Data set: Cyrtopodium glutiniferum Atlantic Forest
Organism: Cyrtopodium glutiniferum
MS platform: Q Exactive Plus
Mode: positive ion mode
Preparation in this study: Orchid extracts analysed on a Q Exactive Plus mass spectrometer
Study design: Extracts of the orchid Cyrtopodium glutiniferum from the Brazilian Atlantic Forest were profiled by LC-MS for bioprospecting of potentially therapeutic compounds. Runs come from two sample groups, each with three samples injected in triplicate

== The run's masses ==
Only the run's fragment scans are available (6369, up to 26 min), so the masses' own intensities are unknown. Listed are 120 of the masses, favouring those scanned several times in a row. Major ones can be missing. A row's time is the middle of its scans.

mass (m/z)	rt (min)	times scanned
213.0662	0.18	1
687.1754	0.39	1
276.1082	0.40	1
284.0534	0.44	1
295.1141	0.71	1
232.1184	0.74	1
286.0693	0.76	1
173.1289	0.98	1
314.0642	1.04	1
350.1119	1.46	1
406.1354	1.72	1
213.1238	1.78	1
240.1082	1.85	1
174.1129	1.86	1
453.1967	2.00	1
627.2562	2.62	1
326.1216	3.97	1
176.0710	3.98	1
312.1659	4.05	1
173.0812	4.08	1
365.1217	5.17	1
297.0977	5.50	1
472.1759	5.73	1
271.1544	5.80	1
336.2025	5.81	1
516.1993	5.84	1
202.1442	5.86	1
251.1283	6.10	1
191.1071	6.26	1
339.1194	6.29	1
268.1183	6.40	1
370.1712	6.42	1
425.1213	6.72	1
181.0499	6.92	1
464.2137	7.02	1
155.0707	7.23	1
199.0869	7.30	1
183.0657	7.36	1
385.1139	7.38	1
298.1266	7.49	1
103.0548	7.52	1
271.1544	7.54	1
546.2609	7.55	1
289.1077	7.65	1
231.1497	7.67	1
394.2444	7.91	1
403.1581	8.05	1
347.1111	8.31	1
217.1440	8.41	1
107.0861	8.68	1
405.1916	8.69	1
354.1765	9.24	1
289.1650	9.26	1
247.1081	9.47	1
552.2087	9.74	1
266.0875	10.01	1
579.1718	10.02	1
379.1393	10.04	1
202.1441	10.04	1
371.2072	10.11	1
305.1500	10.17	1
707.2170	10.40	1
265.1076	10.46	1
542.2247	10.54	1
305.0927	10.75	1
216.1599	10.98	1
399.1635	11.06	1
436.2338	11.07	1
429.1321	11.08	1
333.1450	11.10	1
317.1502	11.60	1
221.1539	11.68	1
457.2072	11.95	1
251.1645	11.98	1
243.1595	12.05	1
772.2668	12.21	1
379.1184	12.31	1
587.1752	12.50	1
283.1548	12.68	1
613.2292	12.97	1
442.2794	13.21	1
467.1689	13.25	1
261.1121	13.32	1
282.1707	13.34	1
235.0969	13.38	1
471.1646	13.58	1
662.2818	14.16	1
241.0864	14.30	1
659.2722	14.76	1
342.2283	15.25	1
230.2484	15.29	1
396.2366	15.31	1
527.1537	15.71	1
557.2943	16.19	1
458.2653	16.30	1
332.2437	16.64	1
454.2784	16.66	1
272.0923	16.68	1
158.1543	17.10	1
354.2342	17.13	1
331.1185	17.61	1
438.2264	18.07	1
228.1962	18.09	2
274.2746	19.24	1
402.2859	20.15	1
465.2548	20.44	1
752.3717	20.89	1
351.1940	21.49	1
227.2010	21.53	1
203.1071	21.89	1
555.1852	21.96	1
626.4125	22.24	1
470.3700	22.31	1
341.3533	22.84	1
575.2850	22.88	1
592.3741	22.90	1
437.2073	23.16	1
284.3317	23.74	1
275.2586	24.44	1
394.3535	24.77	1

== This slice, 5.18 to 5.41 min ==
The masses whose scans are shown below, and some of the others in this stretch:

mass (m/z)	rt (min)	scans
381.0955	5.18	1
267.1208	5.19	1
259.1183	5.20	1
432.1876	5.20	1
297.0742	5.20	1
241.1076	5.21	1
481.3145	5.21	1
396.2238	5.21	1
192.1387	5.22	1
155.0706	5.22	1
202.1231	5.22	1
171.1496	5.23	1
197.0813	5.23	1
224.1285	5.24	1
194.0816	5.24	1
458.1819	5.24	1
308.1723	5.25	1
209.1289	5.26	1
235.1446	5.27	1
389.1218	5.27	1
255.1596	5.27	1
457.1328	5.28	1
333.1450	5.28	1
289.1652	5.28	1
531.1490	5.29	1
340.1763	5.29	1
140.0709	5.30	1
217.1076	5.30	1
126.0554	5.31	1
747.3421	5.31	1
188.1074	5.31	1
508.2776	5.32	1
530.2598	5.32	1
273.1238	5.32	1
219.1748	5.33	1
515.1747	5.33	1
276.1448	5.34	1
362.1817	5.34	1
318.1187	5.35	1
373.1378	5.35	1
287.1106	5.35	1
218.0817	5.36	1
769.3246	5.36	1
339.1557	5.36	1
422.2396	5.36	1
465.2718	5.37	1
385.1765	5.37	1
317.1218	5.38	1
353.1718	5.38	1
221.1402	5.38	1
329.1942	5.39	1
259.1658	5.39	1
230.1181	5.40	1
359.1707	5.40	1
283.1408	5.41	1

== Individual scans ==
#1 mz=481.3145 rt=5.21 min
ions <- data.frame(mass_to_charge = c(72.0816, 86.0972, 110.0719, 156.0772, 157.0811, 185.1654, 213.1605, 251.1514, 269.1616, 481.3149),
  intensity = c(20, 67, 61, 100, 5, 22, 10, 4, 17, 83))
C23H41N6O5+; most likely C23H40N6O5 as [M+H]+. No structure assigned. Confidence 0.99.
Annotated peaks: 481.3149 C23H41N6O5+ (precursor); 269.1616 C12H21N4O3+; 251.1514 C12H19N4O2+; 213.1605 C11H21N2O2+; 185.1654 C10H21N2O+; 156.0772 C6H10N3O2+; 110.0719 C5H8N3+; 86.0972 C5H12N+; 72.0816 C4H10N+

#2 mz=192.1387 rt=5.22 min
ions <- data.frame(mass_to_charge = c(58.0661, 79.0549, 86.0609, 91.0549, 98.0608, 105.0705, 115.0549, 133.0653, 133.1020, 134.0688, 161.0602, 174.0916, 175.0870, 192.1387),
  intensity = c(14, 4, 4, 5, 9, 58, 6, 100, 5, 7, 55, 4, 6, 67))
Ion formula C12H18NO+; adduct and structure open. Confidence 0.99.
Annotated peaks: 192.1387 C12H18NO+ (precursor); 133.1020 C10H13+ (C2H5NO lost); 133.0653 C9H9O+ (C3H9N lost); 115.0549 C9H7+; 105.0705 C8H9+ (C4H9NO lost); 98.0608 C5H8NO+ (C7H10 lost); 91.0549 C7H7+; 86.0609 C4H8NO+; 79.0549 C6H7+; 58.0661 C3H8N+

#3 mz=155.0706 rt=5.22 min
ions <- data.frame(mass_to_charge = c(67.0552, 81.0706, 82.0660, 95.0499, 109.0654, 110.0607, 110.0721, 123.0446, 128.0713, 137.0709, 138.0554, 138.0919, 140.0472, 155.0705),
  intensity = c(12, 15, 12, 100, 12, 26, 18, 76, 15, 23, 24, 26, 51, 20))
C8H11O3+; most likely C8H10O3 as [M+H]+. No structure assigned. Confidence 0.93.
Annotated peaks: 155.0705 C8H11O3+ (precursor); 140.0472 C7H8O3+•; 123.0446 C7H7O2+ (CH4O lost); 109.0654 C7H9O+ (CH2O2 lost); 95.0499 C6H7O+ (C2H4O2 lost); 81.0706 C6H9+ (C2H2O3 lost); 67.0552 C5H7+ (C3H4O3 lost)

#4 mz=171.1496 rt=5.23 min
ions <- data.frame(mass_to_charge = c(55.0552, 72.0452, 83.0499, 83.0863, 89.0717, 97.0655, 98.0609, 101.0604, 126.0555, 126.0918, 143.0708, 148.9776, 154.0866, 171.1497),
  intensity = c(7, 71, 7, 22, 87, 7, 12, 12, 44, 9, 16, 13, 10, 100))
C9H19N2O+; most likely C9H18N2O as [M+H]+. No structure assigned. Confidence 0.92.
Candidates for C9H18N2O [M+H]+, with the chance of each: 0.19 3-Cyclohexyl-1,1-dimethylurea, CN(C)C(=O)NC1CCCCC1; 0.81 other
Annotated peaks: 171.1497 C9H19N2O+ (precursor); 126.0918 C7H12NO+ (C2H7N lost); 98.0609 C5H8NO+ (C4H11N lost); 97.0655 C6H9O+ (C3H10N2 lost); 89.0717 C3H9N2O+ (C6H10 lost); 83.0863 C6H11+ (C3H8N2O lost); 83.0499 C5H7O+ (C4H12N2 lost); 72.0452 C3H6NO+ (C6H13N lost); 55.0552 C4H7+

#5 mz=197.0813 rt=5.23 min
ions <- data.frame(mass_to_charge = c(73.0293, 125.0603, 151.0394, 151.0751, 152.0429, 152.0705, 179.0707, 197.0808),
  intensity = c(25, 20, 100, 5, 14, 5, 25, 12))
Ion formula C10H13O4+; adduct and structure open. Confidence 1.00.
Annotated peaks: 197.0808 C10H13O4+ (precursor); 179.0707 C10H11O3+ (H2O lost); 151.0394 C8H7O3+ (C2H6O lost); 125.0603 C7H9O2+ (C3H4O2 lost); 73.0293 C3H5O2+

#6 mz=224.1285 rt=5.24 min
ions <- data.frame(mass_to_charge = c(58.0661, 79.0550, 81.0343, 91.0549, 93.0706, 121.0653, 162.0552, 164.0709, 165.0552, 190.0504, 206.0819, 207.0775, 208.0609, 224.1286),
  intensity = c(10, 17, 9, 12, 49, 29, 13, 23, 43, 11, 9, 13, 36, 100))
Ion formula C12H18NO3+; adduct and structure open. Confidence 0.96.
Annotated peaks: 224.1286 C12H18NO3+ (precursor); 165.0552 C9H9O3+ (C3H9N lost); 164.0709 C9H10NO2+ (C3H8O lost); 162.0552 C9H8NO2+; 121.0653 C8H9O+; 93.0706 C7H9+; 91.0549 C7H7+; 81.0343 C5H5O+; 79.0550 C6H7+; 58.0661 C3H8N+

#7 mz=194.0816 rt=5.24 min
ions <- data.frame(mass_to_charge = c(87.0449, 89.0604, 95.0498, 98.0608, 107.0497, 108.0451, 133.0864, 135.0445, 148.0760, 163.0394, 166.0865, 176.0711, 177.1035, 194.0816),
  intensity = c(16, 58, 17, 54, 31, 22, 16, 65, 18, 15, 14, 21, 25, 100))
Ion formula C10H12NO3+; adduct and structure open. Confidence 1.00.
Annotated peaks: 194.0816 C10H12NO3+ (precursor); 176.0711 C10H10NO2+ (H2O lost); 166.0865 C9H12NO2+ (CO lost); 163.0394 C9H7O3+ (CH5N lost); 148.0760 C9H10NO+ (CH2O2 lost); 135.0445 C8H7O2+ (C2H5NO lost); 108.0451 C6H6NO+ (C4H6O2 lost); 107.0497 C7H7O+ (C3H5NO2 lost); 98.0608 C5H8NO+ (C5H4O2 lost); 95.0498 C6H7O+ (C4H5NO2 lost); 89.0604 C4H9O2+; 87.0449 C4H7O2+

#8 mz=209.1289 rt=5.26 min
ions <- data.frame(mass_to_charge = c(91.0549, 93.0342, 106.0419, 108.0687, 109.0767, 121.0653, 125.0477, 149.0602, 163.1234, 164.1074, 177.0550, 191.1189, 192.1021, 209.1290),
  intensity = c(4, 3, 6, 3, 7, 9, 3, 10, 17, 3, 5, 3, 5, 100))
Ion formula C11H17N2O2+; adduct and structure open. Confidence 0.99.
Annotated peaks: 209.1290 C11H17N2O2+ (precursor); 192.1021 C11H14NO2+ (NH3 lost); 191.1189 C11H15N2O+ (H2O lost); 164.1074 C10H14NO+ (CH3NO lost); 163.1234 C10H15N2+ (CH2O2 lost); 149.0602 C9H9O2+ (C2H8N2 lost); 125.0477 C6H7NO2+•; 121.0653 C8H9O+ (C3H8N2O lost); 109.0767 C6H9N2+; 108.0687 C6H8N2+•; 106.0419 C7H6O+•; 93.0342 C6H5O+; 91.0549 C7H7+

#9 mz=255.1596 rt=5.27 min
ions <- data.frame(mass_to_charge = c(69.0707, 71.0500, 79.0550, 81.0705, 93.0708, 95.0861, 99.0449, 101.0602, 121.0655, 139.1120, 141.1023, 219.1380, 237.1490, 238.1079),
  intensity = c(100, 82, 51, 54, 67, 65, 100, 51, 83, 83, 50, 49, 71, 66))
C14H23O4+; most likely C14H22O4 as [M+H]+. No structure assigned. Confidence 0.91.
Annotated peaks: 237.1490 C14H21O3+ (H2O lost); 139.1120 C9H15O+; 121.0655 C8H9O+; 101.0602 C5H9O2+; 99.0449 C5H7O2+; 95.0861 C7H11+; 93.0708 C7H9+; 81.0705 C6H9+; 79.0550 C6H7+; 71.0500 C4H7O+; 69.0707 C5H9+

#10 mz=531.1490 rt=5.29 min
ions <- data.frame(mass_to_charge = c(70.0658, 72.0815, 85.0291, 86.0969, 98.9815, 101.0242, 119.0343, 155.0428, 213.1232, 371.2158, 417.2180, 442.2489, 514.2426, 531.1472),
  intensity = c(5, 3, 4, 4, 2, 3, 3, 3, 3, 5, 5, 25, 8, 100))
Small ions: 119.0343 C4H7O4+, 101.0242 C4H5O3+, 86.0969 C5H12N+, 85.0291 C4H5O2+, 72.0815 C4H10N+, 70.0658 C4H8N+. Possible markers: 86.0969 (leucine or isoleucine immonium), 70.0658 (proline immonium).

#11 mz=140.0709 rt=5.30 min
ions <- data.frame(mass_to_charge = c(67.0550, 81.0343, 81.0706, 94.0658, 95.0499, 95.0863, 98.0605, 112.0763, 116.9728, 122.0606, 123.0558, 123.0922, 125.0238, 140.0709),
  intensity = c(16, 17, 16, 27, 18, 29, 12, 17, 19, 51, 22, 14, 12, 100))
Ion formula C7H10NO2+; adduct and structure open. Confidence 0.99.
Annotated peaks: 140.0709 C7H10NO2+ (precursor); 122.0606 C7H8NO+ (H2O lost); 112.0763 C6H10NO+ (CO lost); 98.0605 C5H8NO+ (C2H2O lost); 95.0499 C6H7O+ (CH3NO lost); 94.0658 C6H8N+ (CH2O2 lost); 81.0706 C6H9+ (CHNO2 lost); 81.0343 C5H5O+ (C2H5NO lost); 67.0550 C5H7+ (C2H3NO2 lost)

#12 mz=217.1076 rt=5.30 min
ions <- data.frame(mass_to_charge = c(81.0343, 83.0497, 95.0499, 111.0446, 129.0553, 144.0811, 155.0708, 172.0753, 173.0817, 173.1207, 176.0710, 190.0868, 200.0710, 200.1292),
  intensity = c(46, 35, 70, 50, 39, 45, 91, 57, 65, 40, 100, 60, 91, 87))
Small ions: 173.0817 C8H13O4+, 155.0708 C8H11O3+, 144.0811 C10H10N+, 129.0553 C6H9O3+, 111.0446 C6H7O2+, 95.0499 C6H7O+, 83.0497 C5H7O+, 81.0343 C5H5O+.

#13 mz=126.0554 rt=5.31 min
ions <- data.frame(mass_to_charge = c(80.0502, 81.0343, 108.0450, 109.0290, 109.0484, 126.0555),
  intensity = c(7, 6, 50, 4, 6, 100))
Ion formula C6H8NO2+; adduct and structure open. Confidence 1.00.
Annotated peaks: 126.0555 C6H8NO2+ (precursor); 109.0290 C6H5O2+ (NH3 lost); 108.0450 C6H6NO+ (H2O lost); 81.0343 C5H5O+ (CH3NO lost); 80.0502 C5H6N+ (CH2O2 lost)

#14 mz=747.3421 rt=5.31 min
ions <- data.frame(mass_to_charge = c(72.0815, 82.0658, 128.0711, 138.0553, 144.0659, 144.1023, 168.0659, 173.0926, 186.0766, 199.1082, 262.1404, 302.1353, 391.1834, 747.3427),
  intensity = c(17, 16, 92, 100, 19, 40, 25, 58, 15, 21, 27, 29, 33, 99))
C31H51N6O15+; most likely C31H50N6O15 as [M+H]+. No structure assigned. Confidence 0.75.
Annotated peaks: 747.3427 C31H51N6O15+ (precursor); 262.1404 C10H20N3O5+; 199.1082 C9H15N2O3+; 186.0766 C8H12NO4+; 173.0926 C7H13N2O3+; 168.0659 C8H10NO3+; 144.1023 C7H14NO2+; 144.0659 C6H10NO3+; 138.0553 C7H8NO2+; 128.0711 C6H10NO2+; 82.0658 C5H8N+; 72.0815 C4H10N+

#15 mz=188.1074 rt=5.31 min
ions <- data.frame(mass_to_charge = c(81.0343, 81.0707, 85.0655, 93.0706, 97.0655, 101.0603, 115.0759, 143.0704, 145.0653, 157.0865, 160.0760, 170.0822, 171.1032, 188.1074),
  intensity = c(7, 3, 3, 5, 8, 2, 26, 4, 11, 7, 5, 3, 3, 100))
Best ion formula, uncertain: C12H14NO+. This spectrum alone may not be enough to confirm it.

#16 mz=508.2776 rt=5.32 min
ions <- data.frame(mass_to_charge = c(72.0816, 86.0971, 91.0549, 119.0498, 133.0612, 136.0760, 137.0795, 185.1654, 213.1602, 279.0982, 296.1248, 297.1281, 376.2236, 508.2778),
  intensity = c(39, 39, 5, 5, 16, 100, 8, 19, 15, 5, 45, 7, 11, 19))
C24H38N5O7+; most likely C24H37N5O7 as [M+H]+. No structure assigned. Confidence 1.00.
Annotated peaks: 508.2778 C24H38N5O7+ (precursor); 296.1248 C13H18N3O5+; 279.0982 C13H15N2O5+; 213.1602 C11H21N2O2+; 185.1654 C10H21N2O+; 136.0760 C8H10NO+; 133.0612 C4H9N2O3+; 119.0498 C8H7O+; 91.0549 C7H7+; 86.0971 C5H12N+; 72.0816 C4H10N+

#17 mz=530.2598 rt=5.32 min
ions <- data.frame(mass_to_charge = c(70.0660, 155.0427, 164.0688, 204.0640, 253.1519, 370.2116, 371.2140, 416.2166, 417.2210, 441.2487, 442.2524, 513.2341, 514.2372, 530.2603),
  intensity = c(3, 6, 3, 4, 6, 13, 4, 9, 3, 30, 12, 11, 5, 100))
Appears at about the same time as scan 16, and the two masses fit one molecule, C24H37N5O7, as [M+H]+ there and [M+Na]+ here. That would make the ion C24H37N5NaO7+.
Annotated peaks: 530.2603 C24H37N5NaO7+ (precursor); 513.2341 C24H34N4NaO7+ (NH3 lost); 441.2487 C22H34N4NaO4+ (C2H3NO3 lost); 416.2166 C17H30N5O7+; 370.2116 C19H29N3NaO3+; 253.1519 C8H21N4O5+; 204.0640 C9H11NNaO3+; 164.0688 C7H11NNaO2+; 70.0660 C4H8N+

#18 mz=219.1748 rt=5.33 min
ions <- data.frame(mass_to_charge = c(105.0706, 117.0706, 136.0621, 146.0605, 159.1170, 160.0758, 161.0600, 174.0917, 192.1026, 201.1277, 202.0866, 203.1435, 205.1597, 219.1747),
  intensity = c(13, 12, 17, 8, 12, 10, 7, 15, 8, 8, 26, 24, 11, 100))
Best ion formula, uncertain: C15H23O+.

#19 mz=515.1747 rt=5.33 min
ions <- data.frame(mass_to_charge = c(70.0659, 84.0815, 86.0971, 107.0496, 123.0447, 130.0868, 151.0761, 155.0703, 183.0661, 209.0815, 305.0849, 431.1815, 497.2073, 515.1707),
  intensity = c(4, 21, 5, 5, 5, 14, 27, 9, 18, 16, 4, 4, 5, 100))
Small ions: 151.0761 C9H11O2+, 130.0868 C6H12NO2+, 123.0447 C7H7O2+, 107.0496 C7H7O+, 86.0971 C5H12N+, 84.0815 C5H10N+, 70.0659 C4H8N+. Possible markers: 86.0971 (leucine or isoleucine immonium), 84.0815 (lysine or pipecolate immonium).

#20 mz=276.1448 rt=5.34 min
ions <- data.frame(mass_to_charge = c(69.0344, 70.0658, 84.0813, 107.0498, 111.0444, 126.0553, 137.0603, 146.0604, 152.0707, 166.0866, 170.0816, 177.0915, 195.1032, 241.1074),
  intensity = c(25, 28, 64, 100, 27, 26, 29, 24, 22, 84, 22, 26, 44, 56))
Ion formula C12H22NO6+; adduct and structure open. Confidence 0.93.
Annotated peaks: 241.1074 C12H17O5+ (H2O + NH3 lost); 195.1032 C11H15O3+; 177.0915 C11H13O2+; 170.0816 C8H12NO3+; 166.0866 C9H12NO2+; 137.0603 C8H9O2+; 111.0444 C6H7O2+; 107.0498 C7H7O+; 69.0344 C4H5O+

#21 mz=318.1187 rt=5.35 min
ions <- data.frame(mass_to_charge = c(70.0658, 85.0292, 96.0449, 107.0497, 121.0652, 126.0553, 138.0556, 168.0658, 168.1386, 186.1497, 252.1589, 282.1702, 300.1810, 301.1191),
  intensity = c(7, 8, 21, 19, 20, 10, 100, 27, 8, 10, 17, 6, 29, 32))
Best ion formula, uncertain: C13H20NO8+. Confidence 0.79.
Annotated peaks: 186.1497 C10H20NO2+; 168.1386 C10H18NO+; 168.0658 C8H10NO3+; 138.0556 C7H8NO2+; 126.0553 C6H8NO2+; 121.0652 C8H9O+; 107.0497 C7H7O+; 96.0449 C5H6NO+; 85.0292 C4H5O2+; 70.0658 C4H8N+

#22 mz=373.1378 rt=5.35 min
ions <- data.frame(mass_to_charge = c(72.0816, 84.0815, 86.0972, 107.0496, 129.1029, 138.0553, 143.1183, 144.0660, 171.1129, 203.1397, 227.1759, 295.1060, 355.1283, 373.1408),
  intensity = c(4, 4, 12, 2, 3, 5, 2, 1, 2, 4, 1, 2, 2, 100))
C17H22N2NaO6+; most likely C17H22N2O6 as [M+Na]+. No structure assigned. This ion alone may not settle the call. Confidence 0.75.
Annotated peaks: 373.1408 C17H22N2NaO6+ (precursor); 355.1283 C17H20N2NaO5+ (H2O lost); 295.1060 C15H16N2NaO3+ (C2H6O3 lost); 203.1397 C9H19N2O3+; 171.1129 C8H15N2O2+; 144.0660 C6H10NO3+; 143.1183 C7H15N2O+; 138.0553 C7H8NO2+; 129.1029 C6H13N2O+; 107.0496 C7H7O+; 86.0972 C5H12N+; 84.0815 C5H10N+; 72.0816 C4H10N+

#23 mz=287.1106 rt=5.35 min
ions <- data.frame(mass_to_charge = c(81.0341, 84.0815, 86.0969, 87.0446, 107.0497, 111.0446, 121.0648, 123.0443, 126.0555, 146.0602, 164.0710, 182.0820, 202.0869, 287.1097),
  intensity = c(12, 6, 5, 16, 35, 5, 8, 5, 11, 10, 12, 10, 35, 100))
Small ions: 126.0555 C6H8NO2+, 123.0443 C7H7O2+, 111.0446 C6H7O2+, 107.0497 C7H7O+, 87.0446 C4H7O2+, 86.0969 C5H12N+, 84.0815 C5H10N+, 81.0341 C5H5O+. Possible markers: 84.0815 (lysine or pipecolate immonium).

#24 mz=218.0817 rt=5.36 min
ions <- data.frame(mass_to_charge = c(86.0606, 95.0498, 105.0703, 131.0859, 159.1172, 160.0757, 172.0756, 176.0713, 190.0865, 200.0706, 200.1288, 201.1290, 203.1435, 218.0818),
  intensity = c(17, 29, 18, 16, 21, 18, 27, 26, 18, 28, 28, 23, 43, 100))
Best ion formula, uncertain: C12H12NO3+. A better scan would help confirm this.

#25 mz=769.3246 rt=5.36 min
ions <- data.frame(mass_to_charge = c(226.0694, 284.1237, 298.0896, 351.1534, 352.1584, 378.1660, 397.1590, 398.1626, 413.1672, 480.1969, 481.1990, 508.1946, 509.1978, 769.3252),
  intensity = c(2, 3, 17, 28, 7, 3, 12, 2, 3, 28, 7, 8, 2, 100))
Elutes with scan 14, and together they fit one molecule, C31H50N6O15, as [M+H]+ there and [M+Na]+ here. The ion is then C31H50N6NaO15+.
Annotated peaks: 769.3252 C31H50N6NaO15+ (precursor); 508.1946 C23H30N3O10+; 378.1660 C16H25N3NaO6+; 351.1534 C12H23N4O8+; 298.0896 C8H16N3O9+; 284.1237 C10H19N3NaO5+; 226.0694 C8H13NNaO5+

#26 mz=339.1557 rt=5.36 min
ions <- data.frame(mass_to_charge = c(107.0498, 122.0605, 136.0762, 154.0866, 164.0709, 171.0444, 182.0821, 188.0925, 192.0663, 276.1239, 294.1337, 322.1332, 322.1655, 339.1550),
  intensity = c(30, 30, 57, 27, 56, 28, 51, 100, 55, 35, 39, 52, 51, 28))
C16H23N2O6+; most likely C16H22N2O6 as [M+H]+. No structure assigned. Confidence 0.73.
Annotated peaks: 339.1550 C16H23N2O6+ (precursor); 276.1239 C15H18NO4+ (CH5NO2 lost); 192.0663 C10H10NO3+; 188.0925 C8H14NO4+; 182.0821 C9H12NO3+; 171.0444 C11H7O2+; 164.0709 C9H10NO2+; 154.0866 C8H12NO2+; 136.0762 C8H10NO+; 122.0605 C7H8NO+; 107.0498 C7H7O+

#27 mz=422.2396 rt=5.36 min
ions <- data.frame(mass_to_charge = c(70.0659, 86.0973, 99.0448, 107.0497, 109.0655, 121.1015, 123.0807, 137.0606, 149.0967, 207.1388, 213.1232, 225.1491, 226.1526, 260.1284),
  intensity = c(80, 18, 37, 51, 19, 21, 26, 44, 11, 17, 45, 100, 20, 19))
Best ion formula, uncertain: C19H36NO9+. Confidence 0.65.
Annotated peaks: 225.1491 C13H21O3+; 207.1388 C13H19O2+; 149.0967 C10H13O+; 137.0606 C8H9O2+; 123.0807 C8H11O+; 121.1015 C9H13+; 109.0655 C7H9O+; 107.0497 C7H7O+; 99.0448 C5H7O2+

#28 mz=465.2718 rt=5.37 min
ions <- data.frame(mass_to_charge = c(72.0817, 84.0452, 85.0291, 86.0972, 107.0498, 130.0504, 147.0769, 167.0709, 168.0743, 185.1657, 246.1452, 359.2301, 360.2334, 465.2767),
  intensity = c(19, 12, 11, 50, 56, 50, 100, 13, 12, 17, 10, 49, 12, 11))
Ranked ion formulas (unconfirmed): C23H37N4O6+, score 0.21. Small ions: 147.0769 C5H11N2O3+, 130.0504 C5H8NO3+, 107.0498 C7H7O+, 86.0972 C5H12N+, 85.0291 C4H5O2+, 84.0452 C4H6NO+. Possible markers: 86.0972 (leucine or isoleucine immonium).

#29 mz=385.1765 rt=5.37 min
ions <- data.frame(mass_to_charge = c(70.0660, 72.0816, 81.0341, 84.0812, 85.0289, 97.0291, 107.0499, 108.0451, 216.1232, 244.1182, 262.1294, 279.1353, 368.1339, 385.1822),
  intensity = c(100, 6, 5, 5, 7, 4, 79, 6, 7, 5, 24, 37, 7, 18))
C21H25N2O5+; most likely C21H24N2O5 as [M+H]+. No structure assigned. Confidence 0.81.
Annotated peaks: 385.1822 C21H25N2O5+ (precursor); 279.1353 C14H19N2O4+; 108.0451 C6H6NO+; 107.0499 C7H7O+; 97.0291 C5H5O2+; 85.0289 C4H5O2+; 84.0812 C5H10N+; 81.0341 C5H5O+; 72.0816 C4H10N+; 70.0660 C4H8N+

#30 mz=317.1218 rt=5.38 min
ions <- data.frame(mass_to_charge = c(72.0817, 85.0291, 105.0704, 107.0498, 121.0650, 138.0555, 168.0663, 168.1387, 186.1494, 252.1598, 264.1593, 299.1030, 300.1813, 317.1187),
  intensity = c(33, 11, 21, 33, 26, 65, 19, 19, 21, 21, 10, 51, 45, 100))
Small ions: 168.0663 C8H10NO3+, 138.0555 C7H8NO2+, 121.0650 C8H9O+, 107.0498 C7H7O+, 105.0704 C8H9+, 85.0291 C4H5O2+.

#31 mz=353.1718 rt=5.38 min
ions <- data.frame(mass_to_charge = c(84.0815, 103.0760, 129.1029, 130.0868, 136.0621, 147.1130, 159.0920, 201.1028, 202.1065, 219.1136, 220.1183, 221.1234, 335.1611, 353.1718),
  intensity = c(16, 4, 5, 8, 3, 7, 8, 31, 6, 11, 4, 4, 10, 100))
Ranked ion formulas (unconfirmed): C17H25N2O6+, score 0.67. The first would be C17H24N2O6 as [M+H]+. Assuming C17H25N2O6+: peaks explained: 335.1611 C17H23N2O5+, 219.1136 C12H15N2O2+, 201.1028 C12H13N2O+, 159.0920 C10H11N2+, 147.1130 C6H15N2O2+, 136.0621 C4H10NO4+, 130.0868 C6H12NO2+, 129.1029 C6H13N2O+, 103.0760 C5H11O2+, 84.0815 C5H10N+. Losses from the precursor: H2O to 335.1611.

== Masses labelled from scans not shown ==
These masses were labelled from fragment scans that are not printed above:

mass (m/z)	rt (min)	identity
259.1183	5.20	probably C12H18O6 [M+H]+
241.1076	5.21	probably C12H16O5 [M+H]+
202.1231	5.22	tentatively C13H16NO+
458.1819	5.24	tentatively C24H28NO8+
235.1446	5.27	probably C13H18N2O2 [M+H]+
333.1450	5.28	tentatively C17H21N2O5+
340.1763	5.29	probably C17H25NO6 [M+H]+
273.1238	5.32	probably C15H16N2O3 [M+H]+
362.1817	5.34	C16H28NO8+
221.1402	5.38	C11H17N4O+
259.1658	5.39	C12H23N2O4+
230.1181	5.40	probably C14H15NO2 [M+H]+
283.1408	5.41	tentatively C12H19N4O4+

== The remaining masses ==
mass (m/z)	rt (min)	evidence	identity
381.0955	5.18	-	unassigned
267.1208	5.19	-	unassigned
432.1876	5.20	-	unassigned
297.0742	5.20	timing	probably [M+K]+ of the molecule that gives 259.1183 (C12H18O6)
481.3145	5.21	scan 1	probably C23H40N6O5 [M+H]+
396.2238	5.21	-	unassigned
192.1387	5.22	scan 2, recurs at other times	C12H18NO+ (perhaps background, or a peak's tail)
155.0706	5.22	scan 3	probably C8H10O3 [M+H]+
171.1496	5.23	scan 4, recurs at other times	probably C9H18N2O [M+H]+ (perhaps background, or a peak's tail)
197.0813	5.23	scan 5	C10H13O4+
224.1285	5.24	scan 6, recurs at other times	C12H18NO3+ (perhaps background, or a peak's tail)
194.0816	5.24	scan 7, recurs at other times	C10H12NO3+ (perhaps background, or a peak's tail)
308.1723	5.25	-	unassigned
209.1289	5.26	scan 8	C11H17N2O2+
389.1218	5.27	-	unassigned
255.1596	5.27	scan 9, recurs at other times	probably C14H22O4 [M+H]+ (perhaps background, or a peak's tail)
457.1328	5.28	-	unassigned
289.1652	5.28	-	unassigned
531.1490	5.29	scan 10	unassigned
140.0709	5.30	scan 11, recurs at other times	C7H10NO2+ (perhaps background, or a peak's tail)
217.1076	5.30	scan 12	unassigned
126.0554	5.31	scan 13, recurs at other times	C6H8NO2+ (perhaps background, or a peak's tail)
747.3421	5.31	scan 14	probably C31H50N6O15 [M+H]+
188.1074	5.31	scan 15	tentatively C12H14NO+
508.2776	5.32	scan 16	probably C24H37N5O7 [M+H]+
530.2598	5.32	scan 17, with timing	probably [M+Na]+ of the molecule that gives 508.2776 (C24H37N5O7)
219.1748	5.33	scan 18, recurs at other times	tentatively C15H23O+ (perhaps background, or a peak's tail)
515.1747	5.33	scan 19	unassigned
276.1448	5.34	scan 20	C12H22NO6+
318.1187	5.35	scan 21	tentatively C13H20NO8+
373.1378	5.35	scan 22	probably C17H22N2O6 [M+Na]+
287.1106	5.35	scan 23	unassigned
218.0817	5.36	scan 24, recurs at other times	tentatively C12H12NO3+ (perhaps background, or a peak's tail)
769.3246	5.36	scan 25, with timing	probably [M+Na]+ of the molecule that gives 747.3421 (C31H50N6O15)
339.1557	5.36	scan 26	probably C16H22N2O6 [M+H]+
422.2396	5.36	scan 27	tentatively C19H36NO9+
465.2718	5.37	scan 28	unassigned
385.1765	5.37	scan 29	probably C21H24N2O5 [M+H]+
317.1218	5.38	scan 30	unassigned
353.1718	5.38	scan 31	unassigned
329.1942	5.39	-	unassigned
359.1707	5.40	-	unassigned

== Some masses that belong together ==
- At 5.20 min, 2 masses probably come from one molecule, C12H18O6: 259.1183 [M+H]+ and 297.0742 [M+K]+.
- At 5.31 min, 2 masses probably come from one molecule, C31H50N6O15: 747.3421 [M+H]+ and 769.3246 [M+Na]+.
- At 5.32 min, 2 masses probably come from one molecule, C24H37N5O7: 508.2776 [M+H]+ and 530.2598 [M+Na]+.